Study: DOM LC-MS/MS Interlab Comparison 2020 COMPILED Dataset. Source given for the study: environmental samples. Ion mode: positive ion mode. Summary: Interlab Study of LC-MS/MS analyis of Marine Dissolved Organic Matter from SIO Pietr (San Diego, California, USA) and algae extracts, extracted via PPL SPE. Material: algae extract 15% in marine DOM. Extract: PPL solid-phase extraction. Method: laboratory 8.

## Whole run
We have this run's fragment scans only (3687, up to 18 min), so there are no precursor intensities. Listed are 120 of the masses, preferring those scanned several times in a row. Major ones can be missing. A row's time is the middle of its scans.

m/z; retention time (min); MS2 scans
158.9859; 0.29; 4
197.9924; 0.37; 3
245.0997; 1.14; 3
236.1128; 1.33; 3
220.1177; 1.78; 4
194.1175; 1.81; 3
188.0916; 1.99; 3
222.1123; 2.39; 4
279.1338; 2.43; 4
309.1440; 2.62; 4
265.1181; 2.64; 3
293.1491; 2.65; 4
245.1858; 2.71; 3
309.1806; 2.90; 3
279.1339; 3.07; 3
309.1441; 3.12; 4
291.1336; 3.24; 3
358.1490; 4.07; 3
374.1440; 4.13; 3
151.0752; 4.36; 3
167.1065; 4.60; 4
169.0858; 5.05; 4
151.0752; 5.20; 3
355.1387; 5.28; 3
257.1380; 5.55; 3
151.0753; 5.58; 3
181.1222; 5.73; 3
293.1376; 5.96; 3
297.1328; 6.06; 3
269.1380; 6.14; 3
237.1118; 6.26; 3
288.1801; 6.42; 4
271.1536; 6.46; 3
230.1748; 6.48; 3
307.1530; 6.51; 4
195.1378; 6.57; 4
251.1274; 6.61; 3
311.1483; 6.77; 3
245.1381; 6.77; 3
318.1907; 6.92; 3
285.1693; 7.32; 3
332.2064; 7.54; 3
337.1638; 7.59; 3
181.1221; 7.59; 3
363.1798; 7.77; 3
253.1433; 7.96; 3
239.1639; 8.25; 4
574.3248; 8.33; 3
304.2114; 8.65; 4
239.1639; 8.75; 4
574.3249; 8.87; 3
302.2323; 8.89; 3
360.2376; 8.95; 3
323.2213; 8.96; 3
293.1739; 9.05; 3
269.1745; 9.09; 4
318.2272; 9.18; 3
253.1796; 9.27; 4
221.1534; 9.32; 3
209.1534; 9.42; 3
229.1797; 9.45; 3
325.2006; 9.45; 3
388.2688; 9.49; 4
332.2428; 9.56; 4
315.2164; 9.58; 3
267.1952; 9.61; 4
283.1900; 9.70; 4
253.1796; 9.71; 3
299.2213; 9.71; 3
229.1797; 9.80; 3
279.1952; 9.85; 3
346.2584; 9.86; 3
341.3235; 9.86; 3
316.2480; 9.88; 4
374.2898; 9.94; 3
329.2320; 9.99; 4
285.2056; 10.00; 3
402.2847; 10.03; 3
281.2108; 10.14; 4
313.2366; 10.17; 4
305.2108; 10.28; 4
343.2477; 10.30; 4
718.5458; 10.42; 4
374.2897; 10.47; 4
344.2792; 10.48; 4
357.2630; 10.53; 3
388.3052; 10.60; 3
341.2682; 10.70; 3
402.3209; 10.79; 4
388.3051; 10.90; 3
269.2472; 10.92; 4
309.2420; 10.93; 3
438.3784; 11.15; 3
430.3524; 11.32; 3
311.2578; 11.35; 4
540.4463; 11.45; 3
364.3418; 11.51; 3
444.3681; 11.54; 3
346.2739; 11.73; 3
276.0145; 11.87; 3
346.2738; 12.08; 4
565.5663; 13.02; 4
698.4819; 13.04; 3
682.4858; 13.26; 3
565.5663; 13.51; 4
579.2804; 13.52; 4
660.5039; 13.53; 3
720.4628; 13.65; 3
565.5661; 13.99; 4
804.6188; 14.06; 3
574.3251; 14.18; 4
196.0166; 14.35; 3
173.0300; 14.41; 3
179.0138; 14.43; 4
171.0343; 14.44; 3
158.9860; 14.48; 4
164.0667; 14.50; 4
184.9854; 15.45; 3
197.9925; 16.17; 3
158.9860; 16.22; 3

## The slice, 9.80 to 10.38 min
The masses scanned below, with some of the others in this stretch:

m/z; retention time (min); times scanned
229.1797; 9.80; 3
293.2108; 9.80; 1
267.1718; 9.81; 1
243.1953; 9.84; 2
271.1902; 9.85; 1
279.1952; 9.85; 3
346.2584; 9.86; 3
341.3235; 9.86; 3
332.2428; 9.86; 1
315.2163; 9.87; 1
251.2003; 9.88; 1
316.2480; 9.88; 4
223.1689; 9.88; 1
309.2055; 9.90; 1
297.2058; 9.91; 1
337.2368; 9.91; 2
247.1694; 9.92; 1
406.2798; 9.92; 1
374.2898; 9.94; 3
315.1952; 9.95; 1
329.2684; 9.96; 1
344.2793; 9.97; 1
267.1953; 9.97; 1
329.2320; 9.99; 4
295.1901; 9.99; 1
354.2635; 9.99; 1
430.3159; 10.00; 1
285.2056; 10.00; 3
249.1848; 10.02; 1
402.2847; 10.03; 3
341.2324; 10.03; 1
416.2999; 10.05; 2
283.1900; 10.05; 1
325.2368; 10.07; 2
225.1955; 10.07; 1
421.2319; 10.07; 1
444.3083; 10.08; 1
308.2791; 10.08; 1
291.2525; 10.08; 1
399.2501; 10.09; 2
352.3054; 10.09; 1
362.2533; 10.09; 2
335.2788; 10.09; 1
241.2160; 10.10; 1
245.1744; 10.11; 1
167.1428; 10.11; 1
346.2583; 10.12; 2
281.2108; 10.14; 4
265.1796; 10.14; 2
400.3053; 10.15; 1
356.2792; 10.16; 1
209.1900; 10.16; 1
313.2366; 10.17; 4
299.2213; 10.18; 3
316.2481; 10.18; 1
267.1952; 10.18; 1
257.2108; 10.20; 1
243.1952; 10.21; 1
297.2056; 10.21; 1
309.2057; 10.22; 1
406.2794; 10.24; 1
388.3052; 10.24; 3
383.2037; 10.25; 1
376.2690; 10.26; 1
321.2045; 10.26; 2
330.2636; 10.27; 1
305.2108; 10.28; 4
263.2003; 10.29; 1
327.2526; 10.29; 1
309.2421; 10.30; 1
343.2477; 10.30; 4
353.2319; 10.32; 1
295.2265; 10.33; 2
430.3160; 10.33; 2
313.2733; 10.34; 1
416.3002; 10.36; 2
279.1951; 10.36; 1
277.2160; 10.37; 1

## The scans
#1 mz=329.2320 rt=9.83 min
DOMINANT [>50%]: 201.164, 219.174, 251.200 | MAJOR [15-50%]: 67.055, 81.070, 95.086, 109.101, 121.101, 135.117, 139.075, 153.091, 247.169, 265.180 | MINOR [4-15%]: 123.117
Likely formula C18H32O5 ([M+H]+, ion C18H33O5+). (p = 0.90).
Fragment ions: 67.055 C5H7+; 81.070 C6H9+; 95.086 C7H11+; 109.101 C8H13+; 121.101 C9H13+; 123.117 C9H15+; 135.117 C10H15+; 139.075 C8H11O2+; 153.091 C9H13O2+; 201.164 C15H21+; 219.174 C15H23O+; 247.169 C16H23O2+; 251.200 C16H27O2+ (loss of C2H6O3); 265.180 C16H25O3+

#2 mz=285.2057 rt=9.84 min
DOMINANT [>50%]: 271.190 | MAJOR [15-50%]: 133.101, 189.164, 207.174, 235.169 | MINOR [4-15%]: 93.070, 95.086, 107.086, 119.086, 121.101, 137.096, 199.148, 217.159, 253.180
Ion formula C16H29O4+; adduct and structure open. (p = 1.00).
Fragment ions: 93.070 C7H9+; 95.086 C7H11+; 107.086 C8H11+; 119.086 C9H11+; 121.101 C9H13+; 133.101 C10H13+; 137.096 C9H13O+; 189.164 C14H21+; 199.148 C15H19+; 207.174 C14H23O+ (loss of C2H6O3); 217.159 C15H21O+; 235.169 C15H23O2+; 253.180 C15H25O3+ (loss of CH4O); 271.190 C15H27O4+ (loss of CH2)

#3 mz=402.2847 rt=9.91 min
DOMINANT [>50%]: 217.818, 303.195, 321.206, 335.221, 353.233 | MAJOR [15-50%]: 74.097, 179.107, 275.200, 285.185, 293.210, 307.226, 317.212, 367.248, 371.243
Ion formula C21H40NO6+; adduct and structure open. (p = 1.00).
Fragment ions: 179.107 C11H15O2+; 275.200 C18H27O2+; 285.185 C19H25O2+; 303.195 C19H27O3+; 307.226 C19H31O3+; 317.212 C20H29O3+; 321.206 C19H29O4+; 335.221 C20H31O4+; 353.233 C20H33O5+; 367.248 C21H35O5+ (loss of H2O + NH3); 371.243 C20H35O6+ (loss of CH5N)

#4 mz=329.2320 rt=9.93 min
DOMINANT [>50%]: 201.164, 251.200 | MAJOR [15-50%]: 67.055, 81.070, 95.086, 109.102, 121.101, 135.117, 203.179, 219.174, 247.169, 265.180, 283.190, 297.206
Likely formula C18H32O5 ([M+H]+, ion C18H33O5+). (p = 0.90).
Fragment ions: 67.055 C5H7+; 81.070 C6H9+; 95.086 C7H11+; 109.102 C8H13+; 121.101 C9H13+; 135.117 C10H15+; 201.164 C15H21+; 203.179 C15H23+; 219.174 C15H23O+; 247.169 C16H23O2+; 251.200 C16H27O2+ (loss of C2H6O3); 265.180 C16H25O3+; 283.190 C16H27O4+ (loss of C2H6O); 297.206 C17H29O4+ (loss of CH4O)

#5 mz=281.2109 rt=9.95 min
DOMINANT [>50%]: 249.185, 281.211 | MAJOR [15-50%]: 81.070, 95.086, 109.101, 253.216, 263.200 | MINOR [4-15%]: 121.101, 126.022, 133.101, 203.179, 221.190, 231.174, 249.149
Ion formula C17H29O3+; adduct and structure open. (p = 1.00).
Fragment ions: 81.070 C6H9+; 95.086 C7H11+; 109.101 C8H13+; 121.101 C9H13+; 133.101 C10H13+; 203.179 C15H23+ (loss of C2H6O3); 221.190 C15H25O+ (loss of C2H4O2); 231.174 C16H23O+; 249.185 C16H25O2+ (loss of CH4O); 253.216 C16H29O2+ (loss of CO); 263.200 C17H27O2+ (loss of H2O); 281.211 C17H29O3+ (precursor)

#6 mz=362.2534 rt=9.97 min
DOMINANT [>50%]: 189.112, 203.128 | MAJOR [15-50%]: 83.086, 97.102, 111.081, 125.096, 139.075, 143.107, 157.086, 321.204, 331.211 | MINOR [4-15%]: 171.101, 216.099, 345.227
Ion formula C18H36NO6+; adduct and structure open. (p = 0.99). Class: Fatty Acyls.
Fragment ions: 83.086 C6H11+; 97.102 C7H13+; 111.081 C7H11O+; 125.096 C8H13O+; 139.075 C8H11O2+; 143.107 C8H15O2+; 157.086 C8H13O3+; 171.101 C9H15O3+; 189.112 C9H17O4+; 203.128 C10H19O4+; 331.211 C17H31O6+ (loss of CH5N)

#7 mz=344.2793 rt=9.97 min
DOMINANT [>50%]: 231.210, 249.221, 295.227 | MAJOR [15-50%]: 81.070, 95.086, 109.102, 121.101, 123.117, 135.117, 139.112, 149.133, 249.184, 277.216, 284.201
Likely formula C19H34O4 ([M+NH4]+, ion C19H38NO4+). (p = 0.95).
Fragment ions: 81.070 C6H9+; 95.086 C7H11+; 109.102 C8H13+; 121.101 C9H13+; 123.117 C9H15+; 135.117 C10H15+; 139.112 C9H15O+; 149.133 C11H17+; 231.210 C17H27+; 249.184 C16H25O2+; 249.221 C17H29O+; 277.216 C18H29O2+; 295.227 C18H31O3+

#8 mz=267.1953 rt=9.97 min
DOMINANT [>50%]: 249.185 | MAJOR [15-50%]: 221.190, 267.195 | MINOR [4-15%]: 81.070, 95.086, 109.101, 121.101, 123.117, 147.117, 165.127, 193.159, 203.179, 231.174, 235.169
Ion formula C16H27O3+; adduct and structure open. May be an in-source fragment. (p = 1.00).
Fragment ions: 81.070 C6H9+; 95.086 C7H11+; 109.101 C8H13+; 121.101 C9H13+; 123.117 C9H15+; 147.117 C11H15+; 165.127 C11H17O+; 193.159 C13H21O+ (loss of C3H6O2); 203.179 C15H23+ (loss of CH2O2 + H2O); 221.190 C15H25O+ (loss of CH2O2); 231.174 C16H23O+ (loss of 2 H2O); 235.169 C15H23O2+ (loss of CH4O); 249.185 C16H25O2+ (loss of H2O); 267.195 C16H27O3+ (precursor)

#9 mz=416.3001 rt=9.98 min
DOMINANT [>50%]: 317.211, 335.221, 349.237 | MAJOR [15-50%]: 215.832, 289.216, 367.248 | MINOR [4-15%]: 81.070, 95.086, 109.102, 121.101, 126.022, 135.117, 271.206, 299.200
Likely formula C22H38O6 ([M+NH4]+, ion C22H42NO6+). (p = 0.98).
Fragment ions: 81.070 C6H9+; 95.086 C7H11+; 109.102 C8H13+; 121.101 C9H13+; 135.117 C10H15+; 271.206 C19H27O+; 289.216 C19H29O2+; 299.200 C20H27O2+; 317.211 C20H29O3+; 335.221 C20H31O4+; 349.237 C21H33O4+; 367.248 C21H35O5+

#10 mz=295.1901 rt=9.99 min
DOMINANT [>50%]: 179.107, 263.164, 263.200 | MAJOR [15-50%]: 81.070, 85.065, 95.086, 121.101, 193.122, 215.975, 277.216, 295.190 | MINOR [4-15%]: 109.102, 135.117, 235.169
Ion formula C17H27O4+; adduct and structure open. (p = 1.00).
Fragment ions: 81.070 C6H9+; 85.065 C5H9O+; 95.086 C7H11+; 109.102 C8H13+; 121.101 C9H13+; 135.117 C10H15+; 179.107 C11H15O2+; 193.122 C12H17O2+; 235.169 C15H23O2+ (loss of C2H4O2); 263.164 C16H23O3+ (loss of CH4O); 295.190 C17H27O4+ (precursor)

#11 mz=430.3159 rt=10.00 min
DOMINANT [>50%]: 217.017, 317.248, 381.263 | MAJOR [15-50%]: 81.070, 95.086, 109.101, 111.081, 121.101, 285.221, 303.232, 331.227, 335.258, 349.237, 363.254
Likely formula C23H40O6 ([M+NH4]+, ion C23H44NO6+). (p = 0.93).
Fragment ions: 81.070 C6H9+; 95.086 C7H11+; 109.101 C8H13+; 111.081 C7H11O+; 121.101 C9H13+; 285.221 C20H29O+; 303.232 C20H31O2+; 317.248 C21H33O2+; 331.227 C21H31O3+; 335.258 C21H35O3+; 349.237 C21H33O4+; 363.254 C22H35O4+

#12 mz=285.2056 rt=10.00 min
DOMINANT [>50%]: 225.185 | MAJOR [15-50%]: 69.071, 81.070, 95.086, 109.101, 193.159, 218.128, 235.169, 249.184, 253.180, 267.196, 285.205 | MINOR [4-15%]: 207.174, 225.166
Ion formula C16H29O4+; adduct and structure open. (p = 1.00).
Fragment ions: 69.071 C5H9+; 81.070 C6H9+; 95.086 C7H11+; 109.101 C8H13+; 193.159 C13H21O+ (loss of C3H8O3); 207.174 C14H23O+ (loss of C2H6O3); 225.185 C14H25O2+ (loss of C2H4O2); 235.169 C15H23O2+; 249.184 C16H25O2+ (loss of 2 H2O); 253.180 C15H25O3+ (loss of CH4O); 267.196 C16H27O3+ (loss of H2O); 285.205 C16H29O4+ (precursor)

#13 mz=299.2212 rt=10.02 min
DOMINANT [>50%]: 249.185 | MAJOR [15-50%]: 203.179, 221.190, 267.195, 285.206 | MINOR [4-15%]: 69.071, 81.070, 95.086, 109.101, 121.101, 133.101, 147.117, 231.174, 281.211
Ion formula C17H31O4+; adduct and structure open. (p = 1.00).
Fragment ions: 69.071 C5H9+; 81.070 C6H9+; 95.086 C7H11+; 109.101 C8H13+; 121.101 C9H13+; 133.101 C10H13+; 147.117 C11H15+; 203.179 C15H23+; 221.190 C15H25O+ (loss of C2H6O3); 231.174 C16H23O+; 249.185 C16H25O2+; 267.195 C16H27O3+ (loss of CH4O); 281.211 C17H29O3+ (loss of H2O); 285.206 C16H29O4+ (loss of CH2)

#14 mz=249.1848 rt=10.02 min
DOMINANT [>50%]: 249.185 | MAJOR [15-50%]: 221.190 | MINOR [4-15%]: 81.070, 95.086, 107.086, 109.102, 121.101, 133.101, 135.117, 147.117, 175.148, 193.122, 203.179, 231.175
Ion formula C16H25O2+; adduct and structure open. (p = 1.00).
Fragment ions: 81.070 C6H9+; 95.086 C7H11+; 107.086 C8H11+; 109.102 C8H13+; 121.101 C9H13+; 133.101 C10H13+; 135.117 C10H15+; 147.117 C11H15+; 175.148 C13H19+ (loss of C3H6O2); 193.122 C12H17O2+ (loss of C4H8); 203.179 C15H23+ (loss of CH2O2); 221.190 C15H25O+ (loss of CO); 231.175 C16H23O+ (loss of H2O); 249.185 C16H25O2+ (precursor)

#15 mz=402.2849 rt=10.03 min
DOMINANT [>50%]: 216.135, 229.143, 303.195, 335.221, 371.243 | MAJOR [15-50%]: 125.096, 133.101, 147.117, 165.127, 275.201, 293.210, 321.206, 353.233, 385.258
Losses from the precursor: CH5N to 371.243. By mass alone: 165.127 C11H17O+, 147.117 C11H15+, 133.101 C10H13+, 125.096 C8H13O+.

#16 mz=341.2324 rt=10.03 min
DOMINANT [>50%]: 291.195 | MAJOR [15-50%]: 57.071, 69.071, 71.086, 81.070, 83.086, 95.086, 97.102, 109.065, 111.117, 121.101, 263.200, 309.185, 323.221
Ion formula C19H33O5+; adduct and structure open. (p = 0.99).
Fragment ions: 57.071 C4H9+; 69.071 C5H9+; 71.086 C5H11+; 81.070 C6H9+; 83.086 C6H11+; 95.086 C7H11+; 97.102 C7H13+; 109.065 C7H9O+; 111.117 C8H15+; 121.101 C9H13+; 263.200 C17H27O2+ (loss of C2H6O3); 291.195 C18H27O3+; 323.221 C19H31O4+ (loss of H2O)

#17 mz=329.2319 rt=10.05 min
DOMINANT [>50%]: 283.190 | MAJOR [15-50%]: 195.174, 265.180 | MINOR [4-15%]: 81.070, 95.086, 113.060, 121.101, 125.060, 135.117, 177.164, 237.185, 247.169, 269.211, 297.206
Likely formula C18H32O5 ([M+H]+, ion C18H33O5+). (p = 0.84).
Fragment ions: 81.070 C6H9+; 95.086 C7H11+; 113.060 C6H9O2+; 121.101 C9H13+; 125.060 C7H9O2+; 135.117 C10H15+; 177.164 C13H21+; 195.174 C13H23O+; 237.185 C15H25O2+ (loss of C3H8O3); 247.169 C16H23O2+; 265.180 C16H25O3+; 269.211 C16H29O3+ (loss of C2H4O2); 283.190 C16H27O4+ (loss of C2H6O); 297.206 C17H29O4+ (loss of CH4O)

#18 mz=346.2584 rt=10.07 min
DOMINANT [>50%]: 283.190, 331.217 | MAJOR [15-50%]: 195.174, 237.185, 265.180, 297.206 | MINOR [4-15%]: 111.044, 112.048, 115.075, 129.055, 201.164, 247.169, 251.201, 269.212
Likely formula C18H32O5 ([M+NH4]+, ion C18H36NO5+). (p = 0.82).
Fragment ions: 111.044 C6H7O2+; 115.075 C6H11O2+; 129.055 C6H9O3+; 195.174 C13H23O+; 201.164 C15H21+; 237.185 C15H25O2+; 247.169 C16H23O2+; 251.201 C16H27O2+; 265.180 C16H25O3+; 269.212 C16H29O3+ (loss of C2H7NO2); 283.190 C16H27O4+; 297.206 C17H29O4+

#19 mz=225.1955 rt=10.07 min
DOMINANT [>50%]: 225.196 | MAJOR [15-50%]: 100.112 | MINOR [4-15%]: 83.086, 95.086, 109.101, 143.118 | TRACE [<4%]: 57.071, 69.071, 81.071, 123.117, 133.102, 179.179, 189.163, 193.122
Likely formula C13H24N2O ([M+H]+, ion C13H25N2O+). This scan alone may not settle the call. (p = 0.81).
Fragment ions: 57.071 C4H9+; 69.071 C5H9+; 81.071 C6H9+; 83.086 C6H11+; 95.086 C7H11+; 100.112 C6H14N+; 109.101 C8H13+; 123.117 C9H15+; 133.102 C10H13+; 143.118 C7H15N2O+ (loss of C6H10); 225.196 C13H25N2O+ (precursor)
Structure candidates for C13H24N2O [M+H]+, most likely first: Dicyclohexylurea, O=C(NC1CCCCC1)NC1CCCCC1, p=16%; other, p=84%

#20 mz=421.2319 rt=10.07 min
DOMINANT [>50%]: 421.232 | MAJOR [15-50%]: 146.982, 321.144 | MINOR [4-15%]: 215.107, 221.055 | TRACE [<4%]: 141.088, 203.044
Likely formula C18H39O7P ([M+Na]+, ion C18H39NaO7P+). (p = 0.99). Class: Organic phosphoric acids and derivatives.
Fragment ions: 141.088 C6H14NaO2+; 146.982 C2H5NaO4P+; 203.044 C6H13NaO4P+; 221.055 C6H15NaO5P+; 321.144 C12H27NaO6P+; 421.232 C18H39NaO7P+ (precursor)
Structure candidates for C18H39O7P [M+Na]+, most likely first: Tri(butoxyethyl)phosphate, CCCCOCCOP(=O)(OCCOCCCC)OCCOCCCC, p=17%; other, p=83%

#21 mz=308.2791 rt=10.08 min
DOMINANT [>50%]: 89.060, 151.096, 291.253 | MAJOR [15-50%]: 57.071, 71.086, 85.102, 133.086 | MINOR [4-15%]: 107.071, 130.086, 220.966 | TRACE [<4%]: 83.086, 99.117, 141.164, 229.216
Likely formula C16H34O4 ([M+NH4]+, ion C16H38NO4+). (p = 0.97). Class: Organooxygen compounds.
Fragment ions: 57.071 C4H9+; 71.086 C5H11+; 85.102 C6H13+; 107.071 C4H11O3+; 151.096 C6H15O4+; 291.253 C16H35O4+ (loss of NH3)
Structure candidates for C16H34O4 [M+NH4]+, most likely first: 2-[2-(2-decoxyethoxy)ethoxy]ethanol, CCCCCCCCCCOCCOCCOCCO, p=49%; 2-[2-[2-(8-methylnonoxy)ethoxy]ethoxy]ethanol, CC(C)CCCCCCCOCCOCCOCCO, p=14%; 2-[2-[2-(3-methylnonoxy)ethoxy]ethoxy]ethanol, CCCCCCC(C)CCOCCOCCOCCO, p=6%; 2-[2-[2-(7-methylnonoxy)ethoxy]ethoxy]ethanol, CCC(C)CCCCCCOCCOCCOCCO, p=4%; other, p=27%

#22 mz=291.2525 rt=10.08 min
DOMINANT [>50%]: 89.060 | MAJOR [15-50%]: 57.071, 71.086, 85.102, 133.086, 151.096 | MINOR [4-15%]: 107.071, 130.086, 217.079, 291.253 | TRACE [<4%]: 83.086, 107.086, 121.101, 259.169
Appears at about the same time as scan 21, and the two masses fit one molecule, C16H34O4, as [M+NH4]+ there and [M+H]+ here. Likely 2-[2-(2-decoxyethoxy)ethoxy]ethanol, CCCCCCCCCCOCCOCCOCCO or a close isomer (C16H34O4, [M+H]+). (p = 0.71). Class: Organooxygen compounds.
Fragment ions: 57.071 C4H9+; 71.086 C5H11+; 85.102 C6H13+; 107.071 C4H11O3+; 151.096 C6H15O4+; 291.253 C16H35O4+ (precursor)

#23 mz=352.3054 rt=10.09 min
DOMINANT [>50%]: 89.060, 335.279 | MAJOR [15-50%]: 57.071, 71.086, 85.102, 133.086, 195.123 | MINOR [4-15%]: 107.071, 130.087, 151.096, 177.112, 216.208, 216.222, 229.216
Likely formula C18H38O5 ([M+NH4]+, ion C18H42NO5+). (p = 0.96). Class: Organooxygen compounds.
Fragment ions: 57.071 C4H9+; 71.086 C5H11+; 85.102 C6H13+; 107.071 C4H11O3+; 151.096 C6H15O4+; 195.123 C8H19O5+; 335.279 C18H39O5+ (loss of NH3)
Structure candidates for C18H38O5 [M+NH4]+, most likely first: 2-[2-[2-(2-decoxyethoxy)ethoxy]ethoxy]ethanol, CCCCCCCCCCOCCOCCOCCOCCO, p=37%; 2-[2-[2-[2-(8-methylnonoxy)ethoxy]ethoxy]ethoxy]ethanol, CC(C)CCCCCCCOCCOCCOCCOCCO, p=5%; other, p=58%

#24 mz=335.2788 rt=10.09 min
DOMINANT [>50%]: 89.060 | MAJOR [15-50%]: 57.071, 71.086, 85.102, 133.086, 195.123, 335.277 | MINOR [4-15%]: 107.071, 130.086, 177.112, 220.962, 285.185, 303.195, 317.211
Appears at about the same time as scan 23, and together they fit one molecule, C18H38O5, as [M+NH4]+ there and [M+H]+ here. Tentatively 2-[2-[2-(2-decoxyethoxy)ethoxy]ethoxy]ethanol, CCCCCCCCCCOCCOCCOCCOCCO or a related isomer (C18H38O5, [M+H]+). (p = 0.65).
Fragment ions: 57.071 C4H9+; 71.086 C5H11+; 85.102 C6H13+; 107.071 C4H11O3+; 195.123 C8H19O5+; 335.277 C18H39O5+ (precursor)

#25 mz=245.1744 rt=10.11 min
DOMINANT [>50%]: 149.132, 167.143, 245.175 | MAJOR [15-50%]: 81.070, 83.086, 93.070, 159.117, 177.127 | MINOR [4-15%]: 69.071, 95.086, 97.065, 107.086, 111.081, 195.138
Level 3: related to the [M+H]+ ion of Dodecanedioic acid, O=C(O)CCCCCCCCCCC(=O)O, with +CH2 (+14.0157 Da). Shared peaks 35, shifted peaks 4. Ion C13H25O4+, neutral C13H24O4. Probably one more CH2 (methylated form or homolog); the site is not known.
Fragment ions: 69.071 C5H9+; 81.070 C6H9+; 83.086 C6H11+; 93.070 C7H9+; 95.086 C7H11+; 97.065 C6H9O+; 107.086 C8H11+; 111.081 C7H11O+; 149.132 C11H17+; 159.117 C12H15+; 167.143 C11H19O+ (loss of C2H6O3); 177.127 C12H17O+; 195.138 C12H19O2+; 245.175 C13H25O4+ (precursor)

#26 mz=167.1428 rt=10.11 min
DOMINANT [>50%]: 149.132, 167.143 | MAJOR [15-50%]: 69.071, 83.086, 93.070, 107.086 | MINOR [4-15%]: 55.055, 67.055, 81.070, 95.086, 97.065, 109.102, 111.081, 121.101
Ion formula C11H19O+; adduct and structure open. (p = 1.00).
Fragment ions: 55.055 C4H7+; 67.055 C5H7+; 69.071 C5H9+ (loss of C6H10O); 81.070 C6H9+ (loss of C5H10O); 83.086 C6H11+ (loss of C5H8O); 93.070 C7H9+ (loss of C4H10O); 95.086 C7H11+ (loss of C4H8O); 97.065 C6H9O+ (loss of C5H10); 107.086 C8H11+ (loss of C3H8O); 109.102 C8H13+ (loss of C3H6O); 111.081 C7H11O+ (loss of C4H8); 121.101 C9H13+ (loss of C2H6O); 149.132 C11H17+ (loss of H2O); 167.143 C11H19O+ (precursor)

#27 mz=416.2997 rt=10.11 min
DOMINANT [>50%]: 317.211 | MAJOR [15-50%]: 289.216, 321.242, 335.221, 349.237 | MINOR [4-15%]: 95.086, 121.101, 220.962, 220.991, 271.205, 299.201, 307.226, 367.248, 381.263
Likely formula C22H38O6 ([M+NH4]+, ion C22H42NO6+). (p = 0.98).
Fragment ions: 95.086 C7H11+; 121.101 C9H13+; 289.216 C19H29O2+; 299.201 C20H27O2+; 317.211 C20H29O3+; 321.242 C20H33O3+; 349.237 C21H33O4+; 367.248 C21H35O5+; 381.263 C22H37O5+ (loss of H2O + NH3)

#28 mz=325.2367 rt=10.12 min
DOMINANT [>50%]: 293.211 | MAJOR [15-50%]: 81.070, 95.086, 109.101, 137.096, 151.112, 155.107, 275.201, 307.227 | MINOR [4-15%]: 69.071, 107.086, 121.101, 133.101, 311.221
Ion formula C19H33O4+; adduct and structure open. (p = 1.00).
Fragment ions: 69.071 C5H9+; 81.070 C6H9+; 95.086 C7H11+; 107.086 C8H11+; 109.101 C8H13+; 121.101 C9H13+; 133.101 C10H13+; 137.096 C9H13O+; 151.112 C10H15O+; 155.107 C9H15O2+; 275.201 C18H27O2+; 293.211 C18H29O3+ (loss of CH4O); 307.227 C19H31O3+ (loss of H2O)

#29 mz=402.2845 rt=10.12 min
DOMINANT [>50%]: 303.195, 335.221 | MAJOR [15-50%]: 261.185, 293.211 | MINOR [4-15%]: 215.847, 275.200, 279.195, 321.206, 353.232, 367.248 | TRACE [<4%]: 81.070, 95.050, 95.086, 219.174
Likely formula C21H36O6 ([M+NH4]+, ion C21H40NO6+). (p = 0.99).
Fragment ions: 275.200 C18H27O2+; 293.211 C18H29O3+; 303.195 C19H27O3+; 321.206 C19H29O4+; 335.221 C20H31O4+; 353.232 C20H33O5+; 367.248 C21H35O5+ (loss of H2O + NH3)

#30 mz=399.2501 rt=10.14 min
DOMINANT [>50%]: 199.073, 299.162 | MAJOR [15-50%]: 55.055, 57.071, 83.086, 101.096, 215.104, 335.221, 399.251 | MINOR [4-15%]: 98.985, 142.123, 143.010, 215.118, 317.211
Comes out with scan 20, and the two masses fit one molecule, C18H39O7P, as [M+Na]+ there and [M+H]+ here. [M+H]+ of C18H39O7P: Tri(butoxyethyl)phosphate, CCCCOCCOP(=O)(OCCOCCCC)OCCOCCCC. (p = 0.92).
Fragment ions: 55.055 C4H7+; 57.071 C4H9+ (*CCCC); 83.086 C6H11+; 98.985 H4O4P+; 101.096 C6H13O+ (*CCOCCCC); 143.010 C2H8O5P+; 199.073 C6H16O5P+; 215.104 C7H20O5P+; 299.162 C12H28O6P+ (*OP(=O)(OCCOCCCC)OCCOCCCC); 399.251 C18H40O7P+ (precursor)
Structure candidates for C18H39O7P [M+H]+, most likely first: Tri(butoxyethyl)phosphate, CCCCOCCOP(=O)(OCCOCCCC)OCCOCCCC, p=92%; other, p=8%

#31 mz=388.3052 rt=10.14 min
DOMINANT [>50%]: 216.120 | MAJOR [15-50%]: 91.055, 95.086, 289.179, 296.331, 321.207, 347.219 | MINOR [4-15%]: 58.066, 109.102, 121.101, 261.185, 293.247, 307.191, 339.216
Ion formula probably C21H42NO5+.

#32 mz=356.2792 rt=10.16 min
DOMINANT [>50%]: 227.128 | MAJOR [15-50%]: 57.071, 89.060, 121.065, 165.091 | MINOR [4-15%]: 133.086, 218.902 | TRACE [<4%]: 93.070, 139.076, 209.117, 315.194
Ion formula C20H38NO4+; adduct and structure open. (p = 1.00). Class: Benzene and substituted derivatives.
Fragment ions: 57.071 C4H9+; 121.065 C8H9O+; 165.091 C10H13O2+; 227.128 C12H19O4+

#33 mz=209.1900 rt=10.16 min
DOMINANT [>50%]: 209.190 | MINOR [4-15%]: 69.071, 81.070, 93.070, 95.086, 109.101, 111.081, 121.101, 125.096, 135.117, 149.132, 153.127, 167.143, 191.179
Ion formula C14H25O+; adduct and structure open. (p = 1.00).
Fragment ions: 69.071 C5H9+; 81.070 C6H9+; 93.070 C7H9+; 95.086 C7H11+; 109.101 C8H13+; 111.081 C7H11O+ (loss of C7H14); 121.101 C9H13+ (loss of C5H12O); 125.096 C8H13O+ (loss of C6H12); 135.117 C10H15+ (loss of C4H10O); 149.132 C11H17+ (loss of C3H8O); 153.127 C10H17O+ (loss of C4H8); 167.143 C11H19O+ (loss of C3H6); 191.179 C14H23+ (loss of H2O); 209.190 C14H25O+ (precursor)

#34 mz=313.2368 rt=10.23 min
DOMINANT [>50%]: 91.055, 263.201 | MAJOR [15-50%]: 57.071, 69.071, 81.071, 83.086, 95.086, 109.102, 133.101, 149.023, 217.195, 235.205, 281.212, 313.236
Tentatively the lipid FA 17:2;O2 methyl ester (C18H32O4, [M+H]+). (p = 0.52).
Fragment ions: 57.071 C4H9+; 69.071 C5H9+; 81.071 C6H9+; 83.086 C6H11+; 91.055 C7H7+; 95.086 C7H11+; 109.102 C8H13+; 133.101 C10H13+; 217.195 C16H25+; 235.205 C16H27O+ (loss of C2H6O3); 263.201 C17H27O2+; 281.212 C17H29O3+ (loss of CH4O); 313.236 C18H33O4+ (precursor)

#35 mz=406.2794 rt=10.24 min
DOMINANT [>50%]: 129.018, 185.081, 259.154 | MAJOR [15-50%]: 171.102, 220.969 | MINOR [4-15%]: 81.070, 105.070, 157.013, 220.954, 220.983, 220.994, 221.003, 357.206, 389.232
Likely formula C20H36O7 ([M+NH4]+, ion C20H40NO7+). (p = 0.75).
Fragment ions: 81.070 C6H9+; 105.070 C8H9+; 129.018 C5H5O4+; 157.013 C6H5O5+; 171.102 C9H15O3+; 185.081 C9H13O4+; 259.154 C13H23O5+
Structure candidates for C20H36O7 [M+NH4]+, most likely first: CCCCCCOC(=O)C(O)(CC(=O)OCCCC)CC(=O)OCCCC, p=34%; 2-hydroxy-2-(2-oxo-2-tetradecoxyethyl)butanedioic acid, CCCCCCCCCCCCCCOC(=O)CC(O)(CC(=O)O)C(=O)O, p=10%; CCCCCCCOC(=O)CC(O)(CC(=O)OCCCCCCC)C(=O)O, p=4%; CCCCCCCCCOC(=O)CC(O)(CC(=O)OCCCCC)C(=O)O, p=3%; other, p=49%

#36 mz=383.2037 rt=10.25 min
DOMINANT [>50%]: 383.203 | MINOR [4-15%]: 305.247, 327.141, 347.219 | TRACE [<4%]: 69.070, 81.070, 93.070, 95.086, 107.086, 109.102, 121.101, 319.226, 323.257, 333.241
Ion formula C18H32NaO7+; adduct and structure open. This ion alone may not settle the call. (p = 0.91).
Fragment ions: 69.070 C5H9+; 81.070 C6H9+; 93.070 C7H9+; 95.086 C7H11+; 107.086 C8H11+; 109.102 C8H13+; 121.101 C9H13+; 327.141 C14H24NaO7+ (loss of C4H8); 383.203 C18H32NaO7+ (precursor)

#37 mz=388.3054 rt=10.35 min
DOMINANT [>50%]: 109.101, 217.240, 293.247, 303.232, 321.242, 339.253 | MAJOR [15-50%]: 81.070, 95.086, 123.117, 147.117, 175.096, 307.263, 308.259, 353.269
Ion formula C21H42NO5+; adduct and structure open. (p = 0.96).
Fragment ions: 81.070 C6H9+; 95.086 C7H11+; 109.101 C8H13+; 123.117 C9H15+; 147.117 C11H15+; 175.096 C8H15O4+; 293.247 C19H33O2+; 303.232 C20H31O2+; 307.263 C20H35O2+; 308.259 C19H34NO2+; 321.242 C20H33O3+; 353.269 C21H37O4+ (loss of H2O + NH3)

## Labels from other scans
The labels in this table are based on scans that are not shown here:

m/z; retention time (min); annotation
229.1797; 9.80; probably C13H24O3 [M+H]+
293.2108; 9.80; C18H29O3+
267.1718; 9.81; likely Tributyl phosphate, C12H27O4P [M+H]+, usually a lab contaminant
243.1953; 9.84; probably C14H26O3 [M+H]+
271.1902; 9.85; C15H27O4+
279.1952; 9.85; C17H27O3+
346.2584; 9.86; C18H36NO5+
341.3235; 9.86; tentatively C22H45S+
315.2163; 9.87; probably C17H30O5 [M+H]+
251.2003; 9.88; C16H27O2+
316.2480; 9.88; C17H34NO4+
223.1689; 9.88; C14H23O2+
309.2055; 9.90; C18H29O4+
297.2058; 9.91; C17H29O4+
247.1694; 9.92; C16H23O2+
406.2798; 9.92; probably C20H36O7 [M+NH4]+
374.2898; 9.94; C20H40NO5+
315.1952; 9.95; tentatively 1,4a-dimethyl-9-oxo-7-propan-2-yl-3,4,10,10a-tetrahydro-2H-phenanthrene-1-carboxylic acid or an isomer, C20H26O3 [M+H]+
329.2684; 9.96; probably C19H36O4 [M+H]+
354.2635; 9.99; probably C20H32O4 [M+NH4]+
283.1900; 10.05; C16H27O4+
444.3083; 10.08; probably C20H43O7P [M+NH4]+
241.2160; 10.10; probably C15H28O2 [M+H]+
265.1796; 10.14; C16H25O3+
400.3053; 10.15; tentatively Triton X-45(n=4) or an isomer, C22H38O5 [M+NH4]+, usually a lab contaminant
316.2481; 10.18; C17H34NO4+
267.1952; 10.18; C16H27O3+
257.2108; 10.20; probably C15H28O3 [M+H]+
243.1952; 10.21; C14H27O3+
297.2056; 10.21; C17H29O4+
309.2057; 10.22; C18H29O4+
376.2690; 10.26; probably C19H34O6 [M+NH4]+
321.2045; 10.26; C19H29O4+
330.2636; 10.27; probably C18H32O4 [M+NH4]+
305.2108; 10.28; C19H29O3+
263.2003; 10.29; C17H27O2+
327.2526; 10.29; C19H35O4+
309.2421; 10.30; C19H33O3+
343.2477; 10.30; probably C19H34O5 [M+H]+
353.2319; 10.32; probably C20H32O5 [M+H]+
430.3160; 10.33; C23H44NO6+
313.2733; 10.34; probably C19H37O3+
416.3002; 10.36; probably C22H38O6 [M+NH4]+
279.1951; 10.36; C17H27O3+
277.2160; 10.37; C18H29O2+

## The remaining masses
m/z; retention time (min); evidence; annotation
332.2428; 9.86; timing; probably [M+NH4]+ of the molecule that gives 315.2163 (C17H30O5)
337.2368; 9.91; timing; probably [M+H]+ of the molecule that gives 354.2635 (C20H32O4)
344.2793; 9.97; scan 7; probably C19H34O4 [M+NH4]+
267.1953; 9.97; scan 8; C16H27O3+
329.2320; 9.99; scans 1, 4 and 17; probably C18H32O5 [M+H]+
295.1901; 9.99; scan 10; C17H27O4+
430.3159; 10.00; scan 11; probably C23H40O6 [M+NH4]+
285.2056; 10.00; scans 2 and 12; C16H29O4+
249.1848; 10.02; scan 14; C16H25O2+
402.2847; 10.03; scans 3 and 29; probably C21H36O6 [M+NH4]+
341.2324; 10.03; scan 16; C19H33O5+
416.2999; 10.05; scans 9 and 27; probably C22H38O6 [M+NH4]+
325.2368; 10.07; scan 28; C19H33O4+
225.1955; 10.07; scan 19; probably C13H24N2O [M+H]+
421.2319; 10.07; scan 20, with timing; probably [M+Na]+ of the molecule that gives 399.2501 (Tri(butoxyethyl)phosphate), usually a lab contaminant
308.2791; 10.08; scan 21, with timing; probably [M+NH4]+ of the molecule that gives 291.2525 (likely 2-[2-(2-decoxyethoxy)ethoxy]ethanol or an isomer), usually a lab contaminant
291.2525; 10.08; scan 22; likely 2-[2-(2-decoxyethoxy)ethoxy]ethanol or an isomer, C16H34O4 [M+H]+, usually a lab contaminant
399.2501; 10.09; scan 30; Tri(butoxyethyl)phosphate, C18H39O7P [M+H]+, usually a lab contaminant
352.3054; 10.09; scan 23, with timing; probably [M+NH4]+ of the molecule that gives 335.2788 (C18H38O5), usually a lab contaminant
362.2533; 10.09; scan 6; C18H36NO6+
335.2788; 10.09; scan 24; tentatively 2-[2-[2-(2-decoxyethoxy)ethoxy]ethoxy]ethanol or an isomer, C18H38O5 [M+H]+, usually a lab contaminant
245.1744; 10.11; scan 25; probably C13H24O4 [M+H]+
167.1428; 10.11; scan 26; C11H19O+
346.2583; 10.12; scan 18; probably C18H32O5 [M+NH4]+
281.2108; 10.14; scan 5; C17H29O3+
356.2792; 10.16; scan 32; C20H38NO4+
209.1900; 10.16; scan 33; C14H25O+
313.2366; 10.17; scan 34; tentatively FA 17:2;O2 methyl ester, C18H32O4 [M+H]+
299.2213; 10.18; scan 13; C17H31O4+
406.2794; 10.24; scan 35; probably C20H36O7 [M+NH4]+
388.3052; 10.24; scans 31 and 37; tentatively C21H42NO5+
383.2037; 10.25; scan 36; probably C18H32NaO7+
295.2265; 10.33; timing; probably [M+H-H2O]+ of the molecule that gives 330.2636 (C18H32O4)

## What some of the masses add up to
- At 9.87 min, 2 masses probably come from one molecule, C17H30O5: 315.2163 [M+H]+ and 332.2428 [M+NH4]+.
- At 9.99 min, 2 masses probably come from one molecule, C20H32O4: 354.2635 [M+NH4]+ and 337.2368 [M+H]+.
- At 10.08 min, 2 masses probably come from one molecule, likely 2-[2-(2-decoxyethoxy)ethoxy]ethanol or an isomer (C16H34O4), usually a lab contaminant: 291.2525 [M+H]+ and 308.2791 [M+NH4]+.
- At 10.09 min, 2 masses probably come from one molecule, Tri(butoxyethyl)phosphate (C18H39O7P), usually a lab contaminant: 399.2501 [M+H]+ and 421.2319 [M+Na]+.
- At 10.09 min, 2 masses probably come from one molecule, tentatively 2-[2-[2-(2-decoxyethoxy)ethoxy]ethoxy]ethanol or an isomer (C18H38O5), usually a lab contaminant: 335.2788 [M+H]+ and 352.3054 [M+NH4]+.
- At 10.27 min, 2 masses probably come from one molecule, C18H32O4: 330.2636 [M+NH4]+ and 295.2265 [M+H-H2O]+.